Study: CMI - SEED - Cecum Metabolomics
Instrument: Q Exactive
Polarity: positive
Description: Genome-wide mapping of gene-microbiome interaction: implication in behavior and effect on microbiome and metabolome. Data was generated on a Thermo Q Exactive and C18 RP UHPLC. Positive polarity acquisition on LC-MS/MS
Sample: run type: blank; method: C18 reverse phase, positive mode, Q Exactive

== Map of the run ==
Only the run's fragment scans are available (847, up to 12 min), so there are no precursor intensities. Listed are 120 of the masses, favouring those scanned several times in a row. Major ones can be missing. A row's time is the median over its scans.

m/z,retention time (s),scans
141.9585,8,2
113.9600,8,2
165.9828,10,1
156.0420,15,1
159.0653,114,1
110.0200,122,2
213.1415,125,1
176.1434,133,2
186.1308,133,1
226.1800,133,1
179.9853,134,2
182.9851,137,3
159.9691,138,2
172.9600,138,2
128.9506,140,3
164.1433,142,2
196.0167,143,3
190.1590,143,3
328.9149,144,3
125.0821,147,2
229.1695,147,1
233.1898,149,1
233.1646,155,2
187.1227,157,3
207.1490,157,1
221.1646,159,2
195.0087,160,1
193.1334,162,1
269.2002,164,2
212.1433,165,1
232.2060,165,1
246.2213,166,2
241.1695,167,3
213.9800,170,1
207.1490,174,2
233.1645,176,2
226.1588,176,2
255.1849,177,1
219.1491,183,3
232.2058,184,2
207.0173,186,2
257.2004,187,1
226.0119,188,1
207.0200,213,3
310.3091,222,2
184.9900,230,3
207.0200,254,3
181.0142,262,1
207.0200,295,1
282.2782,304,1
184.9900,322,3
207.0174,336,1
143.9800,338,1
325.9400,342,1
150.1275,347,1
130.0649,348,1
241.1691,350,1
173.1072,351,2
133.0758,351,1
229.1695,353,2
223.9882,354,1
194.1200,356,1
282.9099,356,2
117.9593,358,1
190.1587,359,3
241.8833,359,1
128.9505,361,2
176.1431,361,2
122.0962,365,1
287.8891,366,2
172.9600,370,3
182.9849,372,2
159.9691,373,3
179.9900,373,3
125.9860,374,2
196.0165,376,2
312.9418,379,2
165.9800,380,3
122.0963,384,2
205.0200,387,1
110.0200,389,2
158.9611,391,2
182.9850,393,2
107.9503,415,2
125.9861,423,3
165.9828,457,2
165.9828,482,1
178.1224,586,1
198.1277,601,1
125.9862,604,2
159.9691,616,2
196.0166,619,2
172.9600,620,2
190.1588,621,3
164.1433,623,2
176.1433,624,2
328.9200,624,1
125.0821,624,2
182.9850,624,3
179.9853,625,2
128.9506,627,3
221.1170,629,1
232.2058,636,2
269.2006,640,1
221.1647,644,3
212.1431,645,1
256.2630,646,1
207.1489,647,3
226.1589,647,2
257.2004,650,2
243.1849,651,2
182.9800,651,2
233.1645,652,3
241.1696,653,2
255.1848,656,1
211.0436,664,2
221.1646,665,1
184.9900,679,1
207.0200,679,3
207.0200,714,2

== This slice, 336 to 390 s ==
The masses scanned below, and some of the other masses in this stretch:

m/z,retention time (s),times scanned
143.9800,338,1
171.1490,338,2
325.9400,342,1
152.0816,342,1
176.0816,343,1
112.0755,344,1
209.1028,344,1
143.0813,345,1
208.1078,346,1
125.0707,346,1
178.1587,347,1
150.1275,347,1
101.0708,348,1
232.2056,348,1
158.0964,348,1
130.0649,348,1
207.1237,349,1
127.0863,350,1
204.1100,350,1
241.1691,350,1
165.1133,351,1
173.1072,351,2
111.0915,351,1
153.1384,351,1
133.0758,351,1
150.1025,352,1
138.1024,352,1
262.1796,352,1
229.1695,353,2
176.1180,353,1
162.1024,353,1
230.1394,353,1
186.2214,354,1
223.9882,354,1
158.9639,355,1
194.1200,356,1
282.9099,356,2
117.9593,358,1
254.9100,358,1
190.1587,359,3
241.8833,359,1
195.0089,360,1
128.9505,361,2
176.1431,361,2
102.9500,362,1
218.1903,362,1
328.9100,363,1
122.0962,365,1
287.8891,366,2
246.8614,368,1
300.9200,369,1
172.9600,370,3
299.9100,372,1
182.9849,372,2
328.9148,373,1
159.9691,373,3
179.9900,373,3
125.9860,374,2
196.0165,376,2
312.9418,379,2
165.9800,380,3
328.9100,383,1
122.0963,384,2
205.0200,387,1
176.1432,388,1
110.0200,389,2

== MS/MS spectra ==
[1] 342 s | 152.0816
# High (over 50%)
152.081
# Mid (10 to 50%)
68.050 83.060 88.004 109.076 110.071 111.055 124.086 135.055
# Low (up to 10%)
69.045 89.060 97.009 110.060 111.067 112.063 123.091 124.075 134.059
Fragments: 135.055 C7H7N2O+, 111.055 C5H7N2O+, 110.071 C5H8N3+. Composition C7H10N3O+; not identified further. Confidence 1.00.

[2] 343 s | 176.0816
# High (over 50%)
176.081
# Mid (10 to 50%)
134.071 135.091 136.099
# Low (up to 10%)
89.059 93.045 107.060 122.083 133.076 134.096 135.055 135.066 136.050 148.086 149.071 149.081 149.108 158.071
Fragment formulas: 149.071 C8H9N2O+, 134.071 C7H8N3+, 133.076 C8H9N2+, 93.045 C5H5N2+. Composition C9H10N3O+; not identified further. Confidence 0.99.

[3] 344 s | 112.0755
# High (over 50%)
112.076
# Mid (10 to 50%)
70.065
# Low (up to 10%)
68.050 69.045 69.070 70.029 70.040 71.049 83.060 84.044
Assigned ions: 71.049 C4H7O+, 70.065 C4H8N+, 70.029 C3H4NO+. Likely formula C6H9NO ([M+H]+, ion C6H10NO+). Confidence 0.96.
Chance of each structure for C6H9NO [M+H]+: N-Vinyl-2-pyrrolidone, C=CN1CCCC1=O, p=8%; 2-methyl-3,5-dihydro-2H-pyridin-4-one, CC1CC(=O)CC=N1, p=5%; Cc1nc(C)c(C)o1, p=4%; 4-[(E)-prop-1-enyl]azetidin-2-one, CC=CC1CC(=O)N1, p=3%; something else, p=80%

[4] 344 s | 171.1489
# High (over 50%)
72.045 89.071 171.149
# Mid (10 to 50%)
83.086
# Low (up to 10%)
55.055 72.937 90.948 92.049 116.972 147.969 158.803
Likely formula C9H18N2O ([M+H]+, ion C9H19N2O+). Confidence 0.99.
Chance of each structure for C9H18N2O [M+H]+: 3-Cyclohexyl-1,1-dimethylurea, CN(C)C(=O)NC1CCCCC1, p=42%; something else, p=58%

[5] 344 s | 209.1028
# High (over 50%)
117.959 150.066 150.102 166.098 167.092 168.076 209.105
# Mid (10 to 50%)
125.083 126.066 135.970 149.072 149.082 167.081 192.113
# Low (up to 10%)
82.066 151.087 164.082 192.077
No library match. No formula scored well. Precursor loses C2H2O to 167.092, HNCO to 166.098, C2H4O2 to 149.082.

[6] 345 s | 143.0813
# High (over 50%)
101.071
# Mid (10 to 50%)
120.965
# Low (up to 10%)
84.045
Assigned product ions: 101.071 C4H9N2O+, 84.045 C4H6NO+. Likely formula C6H10N2O2 ([M+H]+, ion C6H11N2O2+). Confidence 0.94.
Chance of each structure for C6H10N2O2 [M+H]+: N-[(Z)-2-acetamidoethenyl]acetamide, CC(=O)NC=CNC(C)=O, p=22%; CC(=O)N=C(C)NC(C)=O (in silico), p=9%; something else, p=69%

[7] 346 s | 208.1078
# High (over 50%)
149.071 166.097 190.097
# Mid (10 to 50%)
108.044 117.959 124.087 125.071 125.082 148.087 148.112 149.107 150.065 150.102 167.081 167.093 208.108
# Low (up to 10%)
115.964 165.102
Assigned ions: 190.097 C10H12N3O+, 166.097 C8H12N3O+, 150.065 C7H8N3O+, 149.071 C8H9N2O+. Likely formula C10H13N3O2 ([M+H]+, ion C10H14N3O2+). Confidence 0.82.

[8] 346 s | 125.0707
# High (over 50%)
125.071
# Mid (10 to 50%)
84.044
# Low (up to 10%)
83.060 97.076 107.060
Assigned ions: 97.076 C5H9N2+, 84.044 C4H6NO+, 83.060 C4H7N2+. Composition C6H9N2O+; not identified further. Confidence 1.00.

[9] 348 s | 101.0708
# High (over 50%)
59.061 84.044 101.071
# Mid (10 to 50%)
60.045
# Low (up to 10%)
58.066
Assigned product ions: 84.044 C4H6NO+, 60.045 C2H6NO+, 59.061 C2H7N2+, 58.066 C3H8N+. Composition C4H9N2O+; not identified further. Confidence 1.00.

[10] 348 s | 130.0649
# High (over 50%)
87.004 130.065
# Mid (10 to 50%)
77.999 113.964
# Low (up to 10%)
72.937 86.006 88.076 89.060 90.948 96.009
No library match. No formula scored well.

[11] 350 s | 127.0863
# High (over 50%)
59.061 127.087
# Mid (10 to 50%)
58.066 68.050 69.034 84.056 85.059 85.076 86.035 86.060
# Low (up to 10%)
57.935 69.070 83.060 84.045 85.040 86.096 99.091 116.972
Assigned product ions: 85.076 C4H9N2+, 59.061 C2H7N2+. Likely formula C6H10N2O ([M+H]+, ion C6H11N2O+). Confidence 0.90.
Chance of each structure for C6H10N2O [M+H]+: 2,4-dimethyl-4,5-dihydro-1H-pyrimidin-6-one, CC1=NC(C)CC(=O)N1, p=27%; 2-methyl-1,4,5,6-tetrahydro-1,3-diazepin-7-one, CC1=NCCCC(=O)N1, p=6%; something else, p=67%

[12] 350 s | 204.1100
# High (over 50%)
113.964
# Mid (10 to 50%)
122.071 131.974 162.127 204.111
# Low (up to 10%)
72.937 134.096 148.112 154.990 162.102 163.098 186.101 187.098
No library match. No formula scored well.

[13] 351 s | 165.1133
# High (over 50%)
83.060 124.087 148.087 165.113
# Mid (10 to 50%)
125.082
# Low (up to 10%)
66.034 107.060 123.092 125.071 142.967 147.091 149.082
Assigned product ions: 148.087 C8H10N3+, 125.082 C5H9N4+, 124.087 C6H10N3+, 123.092 C7H11N2+, 83.060 C4H7N2+, 66.034 C4H4N+. Composition C8H13N4+; not identified further. Confidence 1.00.

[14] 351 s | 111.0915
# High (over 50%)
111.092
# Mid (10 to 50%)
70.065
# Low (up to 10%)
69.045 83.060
Fragments: 83.060 C4H7N2+, 70.065 C4H8N+, 69.045 C3H5N2+. Composition C6H11N2+; not identified further. Confidence 1.00.

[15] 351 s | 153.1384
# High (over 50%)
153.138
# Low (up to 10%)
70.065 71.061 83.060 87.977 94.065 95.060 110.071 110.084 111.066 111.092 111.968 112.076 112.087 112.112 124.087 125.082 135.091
Fragments: 111.092 C6H11N2+, 83.060 C4H7N2+, 71.061 C3H7N2+. Composition C9H17N2+; not identified further. Confidence 0.98.

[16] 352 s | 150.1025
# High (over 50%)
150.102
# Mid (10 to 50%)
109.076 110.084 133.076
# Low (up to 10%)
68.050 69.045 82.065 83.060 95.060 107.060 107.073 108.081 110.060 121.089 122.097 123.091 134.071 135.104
Peaks explained: 133.076 C8H9N2+, 109.076 C6H9N2+, 69.045 C3H5N2+. Composition C8H12N3+; not identified further. Confidence 1.00.

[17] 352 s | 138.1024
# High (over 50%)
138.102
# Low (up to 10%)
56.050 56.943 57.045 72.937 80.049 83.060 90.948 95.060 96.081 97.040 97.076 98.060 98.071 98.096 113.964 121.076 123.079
Composition C7H12N3+; not identified further. Confidence 1.00.

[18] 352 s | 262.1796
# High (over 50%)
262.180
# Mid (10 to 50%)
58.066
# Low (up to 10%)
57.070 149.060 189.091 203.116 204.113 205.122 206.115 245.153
Peaks explained: 189.091 C12H13O2+, 58.066 C3H8N+, 57.070 C4H9+. Composition C16H24NO2+; not identified further. Confidence 1.00.

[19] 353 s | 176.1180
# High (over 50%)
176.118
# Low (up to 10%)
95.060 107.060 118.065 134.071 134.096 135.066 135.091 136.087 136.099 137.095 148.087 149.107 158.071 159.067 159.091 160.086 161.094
Peaks explained: 136.087 C7H10N3+, 135.091 C8H11N2+. Composition C10H14N3+; not identified further. Confidence 0.99.

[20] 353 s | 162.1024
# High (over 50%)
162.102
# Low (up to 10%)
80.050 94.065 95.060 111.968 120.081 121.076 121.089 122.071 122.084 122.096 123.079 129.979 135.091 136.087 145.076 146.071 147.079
Composition C9H12N3+; not identified further. Confidence 0.96.

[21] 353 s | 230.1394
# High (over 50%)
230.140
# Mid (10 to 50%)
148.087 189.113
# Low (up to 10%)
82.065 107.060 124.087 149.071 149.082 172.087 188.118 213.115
Composition C12H16N5+; not identified further. Confidence 1.00. Class: Diazines.

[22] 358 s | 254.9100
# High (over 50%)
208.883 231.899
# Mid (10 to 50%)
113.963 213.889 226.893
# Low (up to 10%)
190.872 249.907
Reads as inorganic or metal-containing ion. Confidence 0.80.

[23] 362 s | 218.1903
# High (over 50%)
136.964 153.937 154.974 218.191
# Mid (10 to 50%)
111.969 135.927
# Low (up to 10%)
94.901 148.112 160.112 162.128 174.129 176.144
Reads as inorganic or metal-containing ion. A better scan would help confirm this. Confidence 0.78.

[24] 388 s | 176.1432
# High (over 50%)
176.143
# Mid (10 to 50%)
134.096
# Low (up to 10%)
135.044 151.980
Composition C12H18N+; not identified further. Confidence 0.98.

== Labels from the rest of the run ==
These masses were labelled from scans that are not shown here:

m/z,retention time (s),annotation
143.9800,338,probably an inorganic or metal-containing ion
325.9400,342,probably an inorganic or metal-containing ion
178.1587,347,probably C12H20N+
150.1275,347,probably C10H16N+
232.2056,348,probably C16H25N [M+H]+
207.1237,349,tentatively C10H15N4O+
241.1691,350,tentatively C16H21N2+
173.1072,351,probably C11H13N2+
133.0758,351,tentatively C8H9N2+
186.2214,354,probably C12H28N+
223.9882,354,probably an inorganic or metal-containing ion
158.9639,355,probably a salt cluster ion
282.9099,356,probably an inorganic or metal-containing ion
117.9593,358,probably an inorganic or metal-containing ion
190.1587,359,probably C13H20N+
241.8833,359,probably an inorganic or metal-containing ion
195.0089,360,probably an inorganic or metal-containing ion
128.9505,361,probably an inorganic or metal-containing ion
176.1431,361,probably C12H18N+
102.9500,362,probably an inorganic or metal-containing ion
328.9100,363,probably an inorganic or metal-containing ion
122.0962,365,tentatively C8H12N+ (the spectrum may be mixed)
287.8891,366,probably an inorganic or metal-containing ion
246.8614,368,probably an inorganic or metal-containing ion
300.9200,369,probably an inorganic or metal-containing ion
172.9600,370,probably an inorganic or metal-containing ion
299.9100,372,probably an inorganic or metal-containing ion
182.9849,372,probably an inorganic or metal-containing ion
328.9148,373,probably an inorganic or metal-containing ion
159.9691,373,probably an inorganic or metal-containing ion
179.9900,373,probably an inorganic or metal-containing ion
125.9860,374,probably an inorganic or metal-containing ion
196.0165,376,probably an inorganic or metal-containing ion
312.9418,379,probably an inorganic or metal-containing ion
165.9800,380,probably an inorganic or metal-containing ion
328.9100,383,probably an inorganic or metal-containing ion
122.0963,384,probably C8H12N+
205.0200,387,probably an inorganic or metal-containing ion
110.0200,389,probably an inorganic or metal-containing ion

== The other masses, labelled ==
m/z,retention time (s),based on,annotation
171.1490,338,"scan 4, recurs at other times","probably C9H18N2O [M+H]+ (perhaps background, or a peak's tail)"
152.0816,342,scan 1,C7H10N3O+
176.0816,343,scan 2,C9H10N3O+
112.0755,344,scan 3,probably C6H9NO [M+H]+
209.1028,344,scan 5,unknown
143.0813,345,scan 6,probably C6H10N2O2 [M+H]+
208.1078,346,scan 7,probably C10H13N3O2 [M+H]+
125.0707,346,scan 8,C6H9N2O+
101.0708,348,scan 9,C4H9N2O+
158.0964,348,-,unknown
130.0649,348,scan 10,unknown
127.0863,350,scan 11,probably C6H10N2O [M+H]+
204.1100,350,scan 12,unknown
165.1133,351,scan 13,C8H13N4+
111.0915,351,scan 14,C6H11N2+
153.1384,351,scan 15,C9H17N2+
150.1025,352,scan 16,C8H12N3+
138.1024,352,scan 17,C7H12N3+
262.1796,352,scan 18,C16H24NO2+
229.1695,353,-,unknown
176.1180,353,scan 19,C10H14N3+
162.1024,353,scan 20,C9H12N3+
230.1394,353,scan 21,C12H16N5+
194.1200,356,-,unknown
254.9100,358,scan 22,probably an inorganic or metal-containing ion
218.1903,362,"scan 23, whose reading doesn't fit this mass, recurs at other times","unknown (perhaps background, or a peak's tail)"
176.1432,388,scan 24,C12H18N+